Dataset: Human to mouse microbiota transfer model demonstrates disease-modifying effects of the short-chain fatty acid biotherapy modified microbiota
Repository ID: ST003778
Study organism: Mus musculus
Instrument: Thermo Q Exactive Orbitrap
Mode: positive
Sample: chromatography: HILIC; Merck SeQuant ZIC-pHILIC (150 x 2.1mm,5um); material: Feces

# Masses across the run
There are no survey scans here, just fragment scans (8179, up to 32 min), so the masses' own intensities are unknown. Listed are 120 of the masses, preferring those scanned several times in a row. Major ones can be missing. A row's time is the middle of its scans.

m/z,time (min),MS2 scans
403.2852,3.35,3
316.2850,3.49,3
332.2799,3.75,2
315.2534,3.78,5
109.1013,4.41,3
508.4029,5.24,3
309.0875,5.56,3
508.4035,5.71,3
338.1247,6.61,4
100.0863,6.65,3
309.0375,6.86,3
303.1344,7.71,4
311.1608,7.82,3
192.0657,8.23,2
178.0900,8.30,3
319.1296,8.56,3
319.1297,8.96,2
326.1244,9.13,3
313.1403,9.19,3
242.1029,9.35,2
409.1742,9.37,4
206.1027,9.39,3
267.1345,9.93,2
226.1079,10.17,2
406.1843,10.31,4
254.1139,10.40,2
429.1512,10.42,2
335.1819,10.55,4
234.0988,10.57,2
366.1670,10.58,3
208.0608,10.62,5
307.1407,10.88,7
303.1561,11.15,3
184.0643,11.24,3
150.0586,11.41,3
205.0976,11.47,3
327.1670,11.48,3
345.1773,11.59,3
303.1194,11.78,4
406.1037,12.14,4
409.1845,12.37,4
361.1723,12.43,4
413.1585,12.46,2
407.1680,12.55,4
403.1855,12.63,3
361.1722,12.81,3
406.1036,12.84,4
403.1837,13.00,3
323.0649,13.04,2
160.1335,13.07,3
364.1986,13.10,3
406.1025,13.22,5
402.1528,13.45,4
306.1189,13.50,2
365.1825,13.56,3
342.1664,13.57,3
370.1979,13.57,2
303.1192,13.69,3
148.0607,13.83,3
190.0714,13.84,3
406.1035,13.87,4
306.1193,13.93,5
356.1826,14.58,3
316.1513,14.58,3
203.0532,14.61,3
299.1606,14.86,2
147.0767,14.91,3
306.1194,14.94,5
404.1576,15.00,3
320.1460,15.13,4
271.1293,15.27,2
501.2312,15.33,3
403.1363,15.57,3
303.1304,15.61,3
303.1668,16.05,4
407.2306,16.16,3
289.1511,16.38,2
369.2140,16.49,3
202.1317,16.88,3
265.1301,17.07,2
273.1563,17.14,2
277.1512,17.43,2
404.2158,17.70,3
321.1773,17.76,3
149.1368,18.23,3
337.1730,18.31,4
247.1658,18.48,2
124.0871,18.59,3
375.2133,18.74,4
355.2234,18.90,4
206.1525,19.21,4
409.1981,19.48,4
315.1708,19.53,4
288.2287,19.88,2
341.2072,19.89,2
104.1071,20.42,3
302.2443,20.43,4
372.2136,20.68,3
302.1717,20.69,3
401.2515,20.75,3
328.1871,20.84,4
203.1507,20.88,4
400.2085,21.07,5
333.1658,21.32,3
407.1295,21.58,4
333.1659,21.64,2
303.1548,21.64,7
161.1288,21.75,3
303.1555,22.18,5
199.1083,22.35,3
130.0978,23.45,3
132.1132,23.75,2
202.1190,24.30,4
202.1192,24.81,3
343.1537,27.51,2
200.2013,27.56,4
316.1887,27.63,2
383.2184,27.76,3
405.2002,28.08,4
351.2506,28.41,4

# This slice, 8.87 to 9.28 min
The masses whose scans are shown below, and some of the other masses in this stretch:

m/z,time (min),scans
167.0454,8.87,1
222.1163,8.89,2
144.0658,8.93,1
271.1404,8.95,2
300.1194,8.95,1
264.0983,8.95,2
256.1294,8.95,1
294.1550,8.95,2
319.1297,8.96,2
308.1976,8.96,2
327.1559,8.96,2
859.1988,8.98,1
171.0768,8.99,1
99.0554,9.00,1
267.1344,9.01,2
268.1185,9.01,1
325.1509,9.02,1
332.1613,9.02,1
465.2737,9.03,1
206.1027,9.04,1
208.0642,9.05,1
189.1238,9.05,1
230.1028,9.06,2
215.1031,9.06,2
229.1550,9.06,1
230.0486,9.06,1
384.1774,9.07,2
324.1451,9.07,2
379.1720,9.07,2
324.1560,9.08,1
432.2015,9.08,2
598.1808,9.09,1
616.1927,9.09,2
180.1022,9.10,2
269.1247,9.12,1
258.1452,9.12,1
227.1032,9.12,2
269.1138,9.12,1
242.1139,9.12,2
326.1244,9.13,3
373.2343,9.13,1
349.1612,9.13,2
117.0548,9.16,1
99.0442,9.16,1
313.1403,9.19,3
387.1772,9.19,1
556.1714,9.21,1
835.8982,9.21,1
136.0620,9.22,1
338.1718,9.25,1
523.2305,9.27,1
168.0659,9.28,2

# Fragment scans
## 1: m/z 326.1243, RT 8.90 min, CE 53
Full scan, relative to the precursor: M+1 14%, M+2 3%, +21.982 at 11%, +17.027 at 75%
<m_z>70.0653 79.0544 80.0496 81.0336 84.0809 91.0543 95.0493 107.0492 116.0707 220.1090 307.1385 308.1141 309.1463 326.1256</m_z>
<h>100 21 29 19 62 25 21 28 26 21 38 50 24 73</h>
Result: C15H20NO7+ fits the precursor's mass; [M+H]+ of C15H19NO7. Structure not assigned.
Peak assignments: 326.1256 = C15H20NO7+ precursor; 308.1141 = C15H18NO6+ (H2O lost); 220.1090 = C13H16O3+•; 116.0707 = C5H10NO2+; 107.0492 = C7H7O+; 95.0493 = C6H7O+; 91.0543 = C7H7+; 84.0809 = C5H10N+; 81.0336 = C5H5O+; 80.0496 = C5H6N+; 79.0544 = C6H7+; 70.0653 = C4H8N+

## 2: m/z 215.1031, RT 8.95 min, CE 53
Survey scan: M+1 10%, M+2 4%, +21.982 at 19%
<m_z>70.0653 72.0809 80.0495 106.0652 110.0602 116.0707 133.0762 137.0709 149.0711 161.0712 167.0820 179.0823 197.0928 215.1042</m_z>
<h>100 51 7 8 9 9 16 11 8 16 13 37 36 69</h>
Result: Ion formula C9H15N2O4+; adduct and structure open.
Peak assignments: 215.1042 = C9H15N2O4+ precursor; 197.0928 = C9H13N2O3+ (H2O lost); 179.0823 = C9H11N2O2+ (2 H2O lost); 167.0820 = C8H11N2O2+ (CH4O2 lost); 161.0712 = C9H9N2O+ (3 H2O lost); 149.0711 = C8H9N2O+; 137.0709 = C7H9N2O+ (C2H6O3 lost); 133.0762 = C8H9N2+; 116.0707 = C5H10NO2+ (C4H5NO2 lost); 110.0602 = C6H8NO+; 106.0652 = C7H8N+; 80.0495 = C5H6N+; 72.0809 = C4H10N+; 70.0653 = C4H8N+

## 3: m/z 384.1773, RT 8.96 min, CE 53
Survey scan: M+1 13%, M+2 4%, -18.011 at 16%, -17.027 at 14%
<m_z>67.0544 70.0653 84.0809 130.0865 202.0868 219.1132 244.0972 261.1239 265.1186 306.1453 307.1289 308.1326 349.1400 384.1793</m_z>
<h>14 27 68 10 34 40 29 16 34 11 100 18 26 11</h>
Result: Ion formula probably C17H26N3O7+.
Peak assignments: 384.1793 = C17H26N3O7+ precursor; 349.1400 = C17H21N2O6+ (H2O + NH3 lost); 307.1289 = C15H19N2O5+ (C2H7NO2 lost); 306.1453 = C15H20N3O4+ (C2H6O3 lost); 265.1186 = C13H17N2O4+; 261.1239 = C14H17N2O3+; 244.0972 = C14H14NO3+; 219.1132 = C12H15N2O2+; 202.0868 = C12H12NO2+; 130.0865 = C6H12NO2+; 84.0809 = C5H10N+; 70.0653 = C4H8N+; 67.0544 = C5H7+

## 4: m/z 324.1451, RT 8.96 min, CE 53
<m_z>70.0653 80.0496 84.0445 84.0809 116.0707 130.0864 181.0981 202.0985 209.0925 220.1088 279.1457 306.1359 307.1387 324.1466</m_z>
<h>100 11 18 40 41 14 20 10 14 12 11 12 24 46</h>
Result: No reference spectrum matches. No confident formula. Fragments with one fitting formula: 130.0864 C6H12NO2+, 116.0707 C5H10NO2+, 84.0809 C5H10N+, 84.0445 C4H6NO+, 80.0496 C5H6N+, 70.0653 C4H8N+. The spectrum may be mixed.

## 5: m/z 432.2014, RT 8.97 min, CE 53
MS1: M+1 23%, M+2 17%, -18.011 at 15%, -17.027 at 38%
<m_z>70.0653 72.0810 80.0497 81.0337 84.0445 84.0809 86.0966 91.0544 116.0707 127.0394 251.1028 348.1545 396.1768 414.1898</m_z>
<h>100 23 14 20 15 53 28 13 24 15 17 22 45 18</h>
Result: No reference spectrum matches. No confident formula. Losses from the precursor: H2O to 414.1898. Fragments with one fitting formula: 127.0394 C6H7O3+, 116.0707 C5H10NO2+, 91.0544 C7H7+, 86.0966 C5H12N+, 84.0809 C5H10N+, 84.0445 C4H6NO+, 81.0337 C5H5O+, 80.0497 C5H6N+, 72.0810 C4H10N+, 70.0653 C4H8N+.

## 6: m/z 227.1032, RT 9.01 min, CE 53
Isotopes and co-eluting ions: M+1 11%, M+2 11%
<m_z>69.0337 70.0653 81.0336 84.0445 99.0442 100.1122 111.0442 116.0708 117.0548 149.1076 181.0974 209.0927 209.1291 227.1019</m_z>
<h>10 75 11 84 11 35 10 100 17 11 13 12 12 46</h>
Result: Level 3: C10H14N2O4 | [M+H]+ | PyroGlu-Pro or isomer | O=C1CCC(C(=O)N2CCCC2C(=O)O)N1 Alternative with the same formula: carbidopa (CC(Cc1ccc(O)c(O)c1)(NN)C(=O)O).
Peak assignments: 227.1019 = C10H15N2O4+ precursor; 209.0927 = C10H13N2O3+ (H2O lost); 181.0974 = C9H13N2O2+ (CH2O2 lost); 116.0708 = C5H10NO2+; 84.0445 = C4H6NO+; 70.0653 = C4H8N+

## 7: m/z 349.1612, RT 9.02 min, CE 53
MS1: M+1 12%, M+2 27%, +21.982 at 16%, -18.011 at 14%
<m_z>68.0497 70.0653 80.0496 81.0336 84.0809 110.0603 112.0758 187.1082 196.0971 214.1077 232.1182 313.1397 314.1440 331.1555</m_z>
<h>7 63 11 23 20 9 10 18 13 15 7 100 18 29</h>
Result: Ion C14H25N2O8+, likely [M+H]+ of C14H24N2O8; structure open.
Peak assignments: 313.1397 = C14H21N2O6+ (2 H2O lost); 232.1182 = C10H18NO5+; 214.1077 = C10H16NO4+; 196.0971 = C10H14NO3+; 187.1082 = C8H15N2O3+; 112.0758 = C6H10NO+; 110.0603 = C6H8NO+; 84.0809 = C5H10N+; 81.0336 = C5H5O+; 80.0496 = C5H6N+; 70.0653 = C4H8N+; 68.0497 = C4H6N+

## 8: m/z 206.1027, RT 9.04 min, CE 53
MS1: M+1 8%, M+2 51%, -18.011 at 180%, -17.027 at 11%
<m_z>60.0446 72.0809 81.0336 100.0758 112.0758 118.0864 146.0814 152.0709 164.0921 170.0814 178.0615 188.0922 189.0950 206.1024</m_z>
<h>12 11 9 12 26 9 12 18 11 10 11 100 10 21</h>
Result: Ion C8H16NO5+, likely [M+H]+ of C8H15NO5; structure open.
Structure candidates for C8H15NO5 [M+H]+, most likely first: 2-(Acetylamino)-2,6-Dideoxy-Alpha-Galactopyranose, CC(=O)NC1C(O)OC(C)C(O)C1O (17%); CC(=O)NC(C(O)C=O)C(O)C(C)O (6%); 4-acetamido-4,6-dideoxy-galactose, CC(=O)NC1C(C)OC(O)C(O)C1O (6%); 1-Deoxy-N-acetylglucosamine, CC(=O)NC1COC(CO)C(O)C1O (4%); something else (67%)
Peak assignments: 206.1024 = C8H16NO5+ precursor; 188.0922 = C8H14NO4+ (H2O lost); 170.0814 = C8H12NO3+ (2 H2O lost); 164.0921 = C6H14NO4+ (C2H2O lost); 152.0709 = C8H10NO2+ (3 H2O lost); 146.0814 = C6H12NO3+ (C2H4O2 lost); 118.0864 = C5H12NO2+ (C3H4O3 lost); 112.0758 = C6H10NO+ (C2H6O4 lost); 100.0758 = C5H10NO+; 81.0336 = C5H5O+; 72.0809 = C4H10N+; 60.0446 = C2H6NO+

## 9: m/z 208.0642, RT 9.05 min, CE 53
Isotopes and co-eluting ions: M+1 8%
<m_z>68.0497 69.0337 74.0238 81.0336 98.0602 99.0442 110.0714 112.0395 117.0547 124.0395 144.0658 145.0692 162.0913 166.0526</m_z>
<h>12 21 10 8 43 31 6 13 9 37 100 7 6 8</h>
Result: Ion C7H14NO4S+, likely [M+H]+ of C7H13NO4S; structure open.
Structure candidates for C7H13NO4S [M+H]+, most likely first: N-Acetylmethionine sulfoxide, CC(=O)NC(CCS(C)=O)C(=O)O (18%); something else (82%)
Peak assignments: 166.0526 = C5H12NO3S+ (C2H2O lost); 144.0658 = C6H10NO3+ (CH4OS lost); 124.0395 = C6H6NO2+; 117.0547 = C5H9O3+ (C2H5NOS lost); 112.0395 = C5H6NO2+; 99.0442 = C5H7O2+; 98.0602 = C5H8NO+; 81.0336 = C5H5O+; 74.0238 = C2H4NO2+; 69.0337 = C4H5O+; 68.0497 = C4H6N+

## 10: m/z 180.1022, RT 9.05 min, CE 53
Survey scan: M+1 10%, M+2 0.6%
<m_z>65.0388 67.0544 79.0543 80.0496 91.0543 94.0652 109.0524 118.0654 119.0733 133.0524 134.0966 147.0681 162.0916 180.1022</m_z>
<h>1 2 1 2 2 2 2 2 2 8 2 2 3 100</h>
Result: Ion C10H14NO2+, likely [M+H]+ of C10H13NO2; structure open.
Peak assignments: 180.1022 = C10H14NO2+ precursor; 162.0916 = C10H12NO+ (H2O lost); 147.0681 = C9H9NO+•; 134.0966 = C9H12N+ (CH2O2 lost); 133.0524 = C8H7NO+•; 119.0733 = C8H9N+•; 118.0654 = C8H8N+ (C2H6O2 lost); 109.0524 = C6H7NO+•; 94.0652 = C6H8N+ (C4H6O2 lost); 91.0543 = C7H7+ (C3H7NO2 lost); 80.0496 = C5H6N+; 79.0543 = C6H7+; 67.0544 = C5H7+; 65.0388 = C5H5+

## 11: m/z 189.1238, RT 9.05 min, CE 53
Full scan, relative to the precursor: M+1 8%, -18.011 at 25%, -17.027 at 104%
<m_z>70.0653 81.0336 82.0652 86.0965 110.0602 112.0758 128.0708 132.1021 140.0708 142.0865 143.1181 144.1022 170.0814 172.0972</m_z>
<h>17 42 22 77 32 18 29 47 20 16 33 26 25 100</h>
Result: Ion C8H17N2O3+, likely [M+H]+ of C8H16N2O3; structure open.
Structure candidates for C8H16N2O3 [M+H]+, most likely first: Gly-Leu, CC(C)CC(NC(=O)CN)C(=O)O (17%); Gly-Ile, CCC(C)C(NC(=O)CN)C(=O)O (4%); something else (79%)
Peak assignments: 172.0972 = C8H14NO3+ (NH3 lost); 144.1022 = C7H14NO2+ (CH3NO lost); 143.1181 = C7H15N2O+ (CH2O2 lost); 142.0865 = C7H12NO2+ (CH5NO lost); 140.0708 = C7H10NO2+; 132.1021 = C6H14NO2+ (C2H3NO lost); 128.0708 = C6H10NO2+ (C2H7NO lost); 112.0758 = C6H10NO+ (C2H7NO2 lost); 110.0602 = C6H8NO+; 86.0965 = C5H12N+; 82.0652 = C5H8N+; 81.0336 = C5H5O+; 70.0653 = C4H8N+

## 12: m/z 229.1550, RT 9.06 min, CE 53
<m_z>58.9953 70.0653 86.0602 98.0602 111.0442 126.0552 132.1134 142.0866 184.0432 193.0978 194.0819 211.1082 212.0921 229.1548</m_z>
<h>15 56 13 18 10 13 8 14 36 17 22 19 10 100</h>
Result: Ion formula probably C11H21N2O3+. The spectrum may be mixed.
Peak assignments: 229.1548 = C11H21N2O3+ precursor; 142.0866 = C7H12NO2+ (C4H9NO lost); 126.0552 = C6H8NO2+; 111.0442 = C6H7O2+; 98.0602 = C5H8NO+; 86.0602 = C4H8NO+; 70.0653 = C4H8N+

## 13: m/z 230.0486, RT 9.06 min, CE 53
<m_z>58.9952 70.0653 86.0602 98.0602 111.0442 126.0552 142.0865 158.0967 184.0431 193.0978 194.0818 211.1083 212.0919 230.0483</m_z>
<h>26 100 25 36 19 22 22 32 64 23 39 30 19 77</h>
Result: Ion formula probably C9H12NO4S+. The spectrum may be mixed.
Peak assignments: 230.0483 = C9H12NO4S+ precursor; 184.0431 = C8H10NO2S+ (CH2O2 lost); 142.0865 = C7H12NO2+ (C2O2S lost); 126.0552 = C6H8NO2+; 111.0442 = C6H7O2+; 98.0602 = C5H8NO+; 86.0602 = C4H8NO+; 70.0653 = C4H8N+; 58.9952 = C2H3S+

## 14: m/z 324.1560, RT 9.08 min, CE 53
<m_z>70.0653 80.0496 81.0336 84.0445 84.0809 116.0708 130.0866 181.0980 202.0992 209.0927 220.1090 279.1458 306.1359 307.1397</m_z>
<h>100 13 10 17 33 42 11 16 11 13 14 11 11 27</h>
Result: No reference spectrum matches. Ranked ion formulas (unconfirmed): C15H22N3O5+, score 0.45. Fragments with one fitting formula: 130.0866 C6H12NO2+, 116.0708 C5H10NO2+, 84.0809 C5H10N+, 84.0445 C4H6NO+, 81.0336 C5H5O+, 80.0496 C5H6N+, 70.0653 C4H8N+. The spectrum may be mixed.

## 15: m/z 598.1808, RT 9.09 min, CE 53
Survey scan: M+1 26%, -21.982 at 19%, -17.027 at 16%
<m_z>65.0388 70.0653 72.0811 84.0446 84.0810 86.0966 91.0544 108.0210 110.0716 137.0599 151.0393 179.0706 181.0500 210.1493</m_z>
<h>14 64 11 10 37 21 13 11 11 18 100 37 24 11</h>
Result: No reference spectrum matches. Ranked ion formulas (unconfirmed): C30H29N3NaO9+, score 0.36. Fragments with one fitting formula: 110.0716 C5H8N3+, 91.0544 C7H7+, 86.0966 C5H12N+, 84.0810 C5H10N+, 84.0446 C4H6NO+, 72.0811 C4H10N+, 70.0653 C4H8N+, 65.0388 C5H5+.

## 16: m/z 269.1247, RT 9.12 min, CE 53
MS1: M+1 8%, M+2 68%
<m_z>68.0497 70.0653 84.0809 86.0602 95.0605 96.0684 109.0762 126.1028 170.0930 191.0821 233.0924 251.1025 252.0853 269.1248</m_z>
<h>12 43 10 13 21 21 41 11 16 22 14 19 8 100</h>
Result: Ion formula probably C11H17N4O4+.
Structure candidates for C11H16N4O4 [M+H]+, most likely first: Cn1cncc1CC(NC(=O)CCNC=O)C(=O)O (in silico) (11%); something else (89%)
Peak assignments: 269.1248 = C11H17N4O4+ precursor; 191.0821 = C10H11N2O2+ (CH6N2O2 lost); 170.0930 = C7H12N3O2+ (C4H5NO2 lost); 126.1028 = C6H12N3+; 109.0762 = C6H9N2+; 95.0605 = C5H7N2+; 86.0602 = C4H8NO+; 84.0809 = C5H10N+; 70.0653 = C4H8N+; 68.0497 = C4H6N+

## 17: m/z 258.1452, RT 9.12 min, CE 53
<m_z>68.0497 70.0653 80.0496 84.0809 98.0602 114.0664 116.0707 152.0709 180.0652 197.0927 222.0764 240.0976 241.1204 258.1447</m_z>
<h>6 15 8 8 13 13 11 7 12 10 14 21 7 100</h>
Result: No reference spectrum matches. No confident formula. Fragments with one fitting formula: 152.0709 C8H10NO2+, 116.0707 C5H10NO2+, 114.0664 C4H8N3O+, 98.0602 C5H8NO+, 84.0809 C5H10N+, 80.0496 C5H6N+, 70.0653 C4H8N+, 68.0497 C4H6N+. The spectrum may be mixed.

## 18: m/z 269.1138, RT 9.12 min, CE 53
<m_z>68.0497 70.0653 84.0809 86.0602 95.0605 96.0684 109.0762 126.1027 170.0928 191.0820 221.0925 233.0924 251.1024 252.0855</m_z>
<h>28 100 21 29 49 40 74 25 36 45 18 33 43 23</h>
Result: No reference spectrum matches. Ranked ion formulas (unconfirmed): C12H17N2O5+, score 0.95. If right, neutral C12H16N2O5, [M+H]+. If C12H17N2O5+: assigned ions: 251.1024 C12H15N2O4+, 233.0924 C12H13N2O3+, 221.0925 C11H13N2O3+, 191.0820 C10H11N2O2+, 109.0762 C6H9N2+, 95.0605 C5H7N2+, 86.0602 C4H8NO+, 84.0809 C5H10N+, 70.0653 C4H8N+, 68.0497 C4H6N+. Losses from the precursor: H2O to 251.1024, 2 H2O to 233.0924. The spectrum may be mixed.

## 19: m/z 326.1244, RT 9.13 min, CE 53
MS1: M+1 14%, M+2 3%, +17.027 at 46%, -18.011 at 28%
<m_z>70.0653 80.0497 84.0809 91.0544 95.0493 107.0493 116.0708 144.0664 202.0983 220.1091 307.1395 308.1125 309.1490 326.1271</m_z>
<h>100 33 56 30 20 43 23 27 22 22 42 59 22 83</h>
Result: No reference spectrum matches. Ranked ion formulas (unconfirmed): C15H20NO7+, score 0.88. If right, neutral C15H19NO7, [M+H]+. If C15H20NO7+: peaks explained: 308.1125 C15H18NO6+, 144.0664 C6H10NO3+, 116.0708 C5H10NO2+, 107.0493 C7H7O+, 95.0493 C6H7O+, 91.0544 C7H7+, 84.0809 C5H10N+, 80.0497 C5H6N+, 70.0653 C4H8N+.

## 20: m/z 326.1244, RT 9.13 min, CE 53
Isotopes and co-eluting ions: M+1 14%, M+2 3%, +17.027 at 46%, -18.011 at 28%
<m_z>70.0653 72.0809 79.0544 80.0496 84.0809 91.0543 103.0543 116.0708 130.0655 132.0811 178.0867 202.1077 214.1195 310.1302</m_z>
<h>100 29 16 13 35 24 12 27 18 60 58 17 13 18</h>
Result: Ion formula probably C15H20NO7+.
Peak assignments: 202.1077 = C9H16NO4+; 178.0867 = C10H12NO2+; 132.0811 = C9H10N+; 130.0655 = C9H8N+; 116.0708 = C5H10NO2+; 103.0543 = C8H7+; 91.0543 = C7H7+; 84.0809 = C5H10N+; 80.0496 = C5H6N+; 79.0544 = C6H7+; 72.0809 = C4H10N+; 70.0653 = C4H8N+

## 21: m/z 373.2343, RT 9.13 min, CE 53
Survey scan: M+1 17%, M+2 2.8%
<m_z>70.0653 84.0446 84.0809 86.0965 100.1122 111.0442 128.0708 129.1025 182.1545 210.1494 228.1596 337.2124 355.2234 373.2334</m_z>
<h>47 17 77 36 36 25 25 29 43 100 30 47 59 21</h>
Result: Ion C18H33N2O6+, likely [M+H]+ of C18H32N2O6; structure open.
Structure candidates for C18H32N2O6 [M+H]+, most likely first: O=C(O)CCCCC(=O)NCCCCCCNC(=O)CCCCC(=O)O (26%); something else (74%)
Peak assignments: 373.2334 = C18H33N2O6+ precursor; 355.2234 = C18H31N2O5+ (H2O lost); 337.2124 = C18H29N2O4+ (2 H2O lost); 228.1596 = C12H22NO3+; 210.1494 = C12H20NO2+; 182.1545 = C11H20NO+; 129.1025 = C6H13N2O+; 128.0708 = C6H10NO2+; 111.0442 = C6H7O2+; 100.1122 = C6H14N+; 86.0965 = C5H12N+; 84.0809 = C5H10N+; 84.0446 = C4H6NO+; 70.0653 = C4H8N+

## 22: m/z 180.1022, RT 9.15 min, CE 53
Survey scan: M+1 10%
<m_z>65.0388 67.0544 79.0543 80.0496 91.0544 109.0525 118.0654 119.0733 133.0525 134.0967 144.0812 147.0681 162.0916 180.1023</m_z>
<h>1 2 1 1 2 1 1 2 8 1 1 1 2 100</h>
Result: Ion formula C10H14NO2+; adduct and structure open.
Peak assignments: 180.1023 = C10H14NO2+ precursor; 162.0916 = C10H12NO+ (H2O lost); 147.0681 = C9H9NO+•; 144.0812 = C10H10N+ (2 H2O lost); 134.0967 = C9H12N+ (CH2O2 lost); 133.0525 = C8H7NO+•; 119.0733 = C8H9N+•; 118.0654 = C8H8N+ (C2H6O2 lost); 109.0525 = C6H7NO+•; 91.0544 = C7H7+ (C3H7NO2 lost); 80.0496 = C5H6N+; 79.0543 = C6H7+; 67.0544 = C5H7+; 65.0388 = C5H5+

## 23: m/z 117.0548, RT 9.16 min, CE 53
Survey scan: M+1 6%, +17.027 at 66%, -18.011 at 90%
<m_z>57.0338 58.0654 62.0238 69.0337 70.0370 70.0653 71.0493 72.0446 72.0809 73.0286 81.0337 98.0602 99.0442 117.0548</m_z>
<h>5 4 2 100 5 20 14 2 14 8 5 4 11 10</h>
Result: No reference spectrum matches. No confident formula. Losses from the precursor: H2O to 99.0442, CH2O2 to 71.0493. Fragments with one fitting formula: 99.0442 C5H7O2+, 73.0286 C3H5O2+, 71.0493 C4H7O+, 69.0337 C4H5O+.

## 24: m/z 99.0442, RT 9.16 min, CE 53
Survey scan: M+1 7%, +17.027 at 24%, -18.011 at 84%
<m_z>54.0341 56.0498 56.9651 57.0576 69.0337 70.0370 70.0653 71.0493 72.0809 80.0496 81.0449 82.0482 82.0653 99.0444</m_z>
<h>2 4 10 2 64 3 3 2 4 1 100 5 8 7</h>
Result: Ion formula C5H7O2+; adduct and structure open. Another ion of the same compound would help confirm this. Much of the strong signal is not assigned to this ion.

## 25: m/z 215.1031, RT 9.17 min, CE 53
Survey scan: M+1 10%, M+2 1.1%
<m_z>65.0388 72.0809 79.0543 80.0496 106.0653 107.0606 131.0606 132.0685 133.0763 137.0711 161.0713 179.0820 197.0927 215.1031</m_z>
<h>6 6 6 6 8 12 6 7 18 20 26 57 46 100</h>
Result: Ion C9H15N2O4+, likely [M+H]+ of C9H14N2O4; structure open.
Peak assignments: 215.1031 = C9H15N2O4+ precursor; 197.0927 = C9H13N2O3+ (H2O lost); 179.0820 = C9H11N2O2+ (2 H2O lost); 161.0713 = C9H9N2O+ (3 H2O lost); 137.0711 = C7H9N2O+ (C2H6O3 lost); 133.0763 = C8H9N2+; 132.0685 = C8H8N2+•; 131.0606 = C8H7N2+; 107.0606 = C6H7N2+; 106.0653 = C7H8N+; 80.0496 = C5H6N+; 79.0543 = C6H7+; 72.0809 = C4H10N+; 65.0388 = C5H5+

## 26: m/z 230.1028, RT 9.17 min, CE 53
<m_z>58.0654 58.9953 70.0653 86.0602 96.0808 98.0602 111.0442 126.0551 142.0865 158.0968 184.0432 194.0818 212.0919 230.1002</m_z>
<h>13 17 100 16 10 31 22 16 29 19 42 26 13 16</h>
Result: Ion formula probably C10H16NO5+. The spectrum may be mixed.
Peak assignments: 230.1002 = C10H16NO5+ precursor; 212.0919 = C10H14NO4+ (H2O lost); 194.0818 = C10H12NO3+ (2 H2O lost); 142.0865 = C7H12NO2+ (C3H4O3 lost); 126.0551 = C6H8NO2+; 111.0442 = C6H7O2+; 98.0602 = C5H8NO+; 96.0808 = C6H10N+; 86.0602 = C4H8NO+; 70.0653 = C4H8N+; 58.0654 = C3H8N+

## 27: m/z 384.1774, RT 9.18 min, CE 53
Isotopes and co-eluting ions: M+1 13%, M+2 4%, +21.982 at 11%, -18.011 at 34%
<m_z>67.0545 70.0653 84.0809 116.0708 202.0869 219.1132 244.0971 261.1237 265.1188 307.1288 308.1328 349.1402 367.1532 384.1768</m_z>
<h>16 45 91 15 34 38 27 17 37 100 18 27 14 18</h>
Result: Formula only (level 4): C17H25N3O7, [M+H]+.
Peak assignments: 384.1768 = C17H26N3O7+ precursor; 349.1402 = C17H21N2O6+ (H2O + NH3 lost); 307.1288 = C15H19N2O5+ (C2H7NO2 lost); 265.1188 = C13H17N2O4+; 261.1237 = C14H17N2O3+; 244.0971 = C14H14NO3+; 219.1132 = C12H15N2O2+; 202.0869 = C12H12NO2+; 116.0708 = C5H10NO2+; 84.0809 = C5H10N+; 70.0653 = C4H8N+; 67.0545 = C5H7+

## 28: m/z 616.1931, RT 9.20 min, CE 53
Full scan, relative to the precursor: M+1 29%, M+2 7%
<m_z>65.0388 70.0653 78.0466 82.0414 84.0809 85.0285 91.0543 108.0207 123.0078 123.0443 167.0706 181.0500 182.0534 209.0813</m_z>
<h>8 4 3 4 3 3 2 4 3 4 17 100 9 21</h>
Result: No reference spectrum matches. Ranked ion formulas (unconfirmed): C32H30N3O10+, score 0.18. Fragments with one fitting formula: 167.0706 C9H11O3+, 65.0388 C5H5+.

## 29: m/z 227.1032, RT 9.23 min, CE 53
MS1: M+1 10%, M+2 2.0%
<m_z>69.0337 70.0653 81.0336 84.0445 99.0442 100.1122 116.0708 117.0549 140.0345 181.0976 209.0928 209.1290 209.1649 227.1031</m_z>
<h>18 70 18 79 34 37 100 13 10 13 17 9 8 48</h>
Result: Ion C10H15N2O4+, likely [M+H]+ of C10H14N2O4; structure open.
Peak assignments: 227.1031 = C10H15N2O4+ precursor; 209.0928 = C10H13N2O3+ (H2O lost); 181.0976 = C9H13N2O2+ (CH2O2 lost); 140.0345 = C6H6NO3+ (C4H9NO lost); 117.0549 = C5H9O3+; 116.0708 = C5H10NO2+; 99.0442 = C5H7O2+; 84.0445 = C4H6NO+; 81.0336 = C5H5O+; 70.0653 = C4H8N+; 69.0337 = C4H5O+

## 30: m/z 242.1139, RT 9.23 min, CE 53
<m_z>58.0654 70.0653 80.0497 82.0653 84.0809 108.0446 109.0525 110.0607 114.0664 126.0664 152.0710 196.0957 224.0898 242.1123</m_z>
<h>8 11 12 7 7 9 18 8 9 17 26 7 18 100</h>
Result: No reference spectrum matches. No confident formula. Fragments with one fitting formula: 152.0710 C8H10NO2+, 126.0664 C5H8N3O+, 114.0664 C4H8N3O+, 110.0607 C6H8NO+, 108.0446 C6H6NO+, 84.0809 C5H10N+, 82.0653 C5H8N+, 80.0497 C5H6N+, 70.0653 C4H8N+, 58.0654 C3H8N+. The spectrum may be mixed.

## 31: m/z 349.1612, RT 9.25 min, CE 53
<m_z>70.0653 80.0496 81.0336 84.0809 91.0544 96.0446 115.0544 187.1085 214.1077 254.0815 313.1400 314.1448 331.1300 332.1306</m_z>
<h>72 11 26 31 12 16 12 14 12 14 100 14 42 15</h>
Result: Ion C14H25N2O8+, likely [M+H]+ of C14H24N2O8; structure open.
Peak assignments: 313.1400 = C14H21N2O6+ (2 H2O lost); 214.1077 = C10H16NO4+; 187.1085 = C8H15N2O3+; 115.0544 = C9H7+; 96.0446 = C5H6NO+; 91.0544 = C7H7+; 84.0809 = C5H10N+; 81.0336 = C5H5O+; 80.0496 = C5H6N+; 70.0653 = C4H8N+

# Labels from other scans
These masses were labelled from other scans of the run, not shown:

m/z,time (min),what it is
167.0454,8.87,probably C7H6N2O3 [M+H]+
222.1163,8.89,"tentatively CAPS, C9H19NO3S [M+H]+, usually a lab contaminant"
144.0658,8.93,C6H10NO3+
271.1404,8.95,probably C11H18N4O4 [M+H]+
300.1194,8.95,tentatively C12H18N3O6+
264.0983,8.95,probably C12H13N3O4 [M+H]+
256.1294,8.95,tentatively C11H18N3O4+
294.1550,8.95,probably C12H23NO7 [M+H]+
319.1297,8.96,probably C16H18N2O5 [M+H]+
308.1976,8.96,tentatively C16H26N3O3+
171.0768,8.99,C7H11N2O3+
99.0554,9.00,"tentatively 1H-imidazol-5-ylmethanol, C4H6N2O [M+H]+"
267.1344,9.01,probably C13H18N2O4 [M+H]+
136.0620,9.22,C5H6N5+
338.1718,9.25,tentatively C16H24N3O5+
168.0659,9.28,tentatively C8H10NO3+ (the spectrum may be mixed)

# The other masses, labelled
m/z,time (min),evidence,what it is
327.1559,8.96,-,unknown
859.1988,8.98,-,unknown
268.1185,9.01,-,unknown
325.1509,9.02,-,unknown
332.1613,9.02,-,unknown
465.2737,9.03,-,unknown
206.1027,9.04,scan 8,probably C8H15NO5 [M+H]+
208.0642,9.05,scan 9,probably C7H13NO4S [M+H]+
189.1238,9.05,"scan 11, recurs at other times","probably C8H16N2O3 [M+H]+ (perhaps background, or a peak's tail)"
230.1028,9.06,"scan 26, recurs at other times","tentatively C10H16NO5+ (the spectrum may be mixed) (perhaps background, or a peak's tail)"
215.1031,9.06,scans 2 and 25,probably C9H14N2O4 [M+H]+
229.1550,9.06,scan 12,tentatively C11H21N2O3+ (the spectrum may be mixed)
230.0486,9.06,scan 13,tentatively C9H12NO4S+ (the spectrum may be mixed)
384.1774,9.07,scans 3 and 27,probably C17H25N3O7 [M+H]+
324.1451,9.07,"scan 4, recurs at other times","unknown (perhaps background, or a peak's tail)"
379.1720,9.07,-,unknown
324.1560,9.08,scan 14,unknown
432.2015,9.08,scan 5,unknown
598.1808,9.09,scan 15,unknown
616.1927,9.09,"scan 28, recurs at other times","unknown (perhaps background, or a peak's tail)"
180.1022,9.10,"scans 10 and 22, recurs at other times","probably C10H13NO2 [M+H]+ (perhaps background, or a peak's tail)"
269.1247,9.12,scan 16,tentatively C11H17N4O4+
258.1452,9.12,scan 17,unknown
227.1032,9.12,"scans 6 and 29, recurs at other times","tentatively PyroGlu-Pro or an isomer, C10H14N2O4 [M+H]+ (perhaps background, or a peak's tail)"
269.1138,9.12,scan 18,unknown
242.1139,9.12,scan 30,unknown
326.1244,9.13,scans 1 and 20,probably C15H19NO7 [M+H]+
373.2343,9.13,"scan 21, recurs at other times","probably C18H32N2O6 [M+H]+ (perhaps background, or a peak's tail)"
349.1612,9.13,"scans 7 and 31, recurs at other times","probably C14H24N2O8 [M+H]+ (perhaps background, or a peak's tail)"
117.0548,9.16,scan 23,unknown
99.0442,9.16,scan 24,probably C5H7O2+ (the spectrum may be mixed)
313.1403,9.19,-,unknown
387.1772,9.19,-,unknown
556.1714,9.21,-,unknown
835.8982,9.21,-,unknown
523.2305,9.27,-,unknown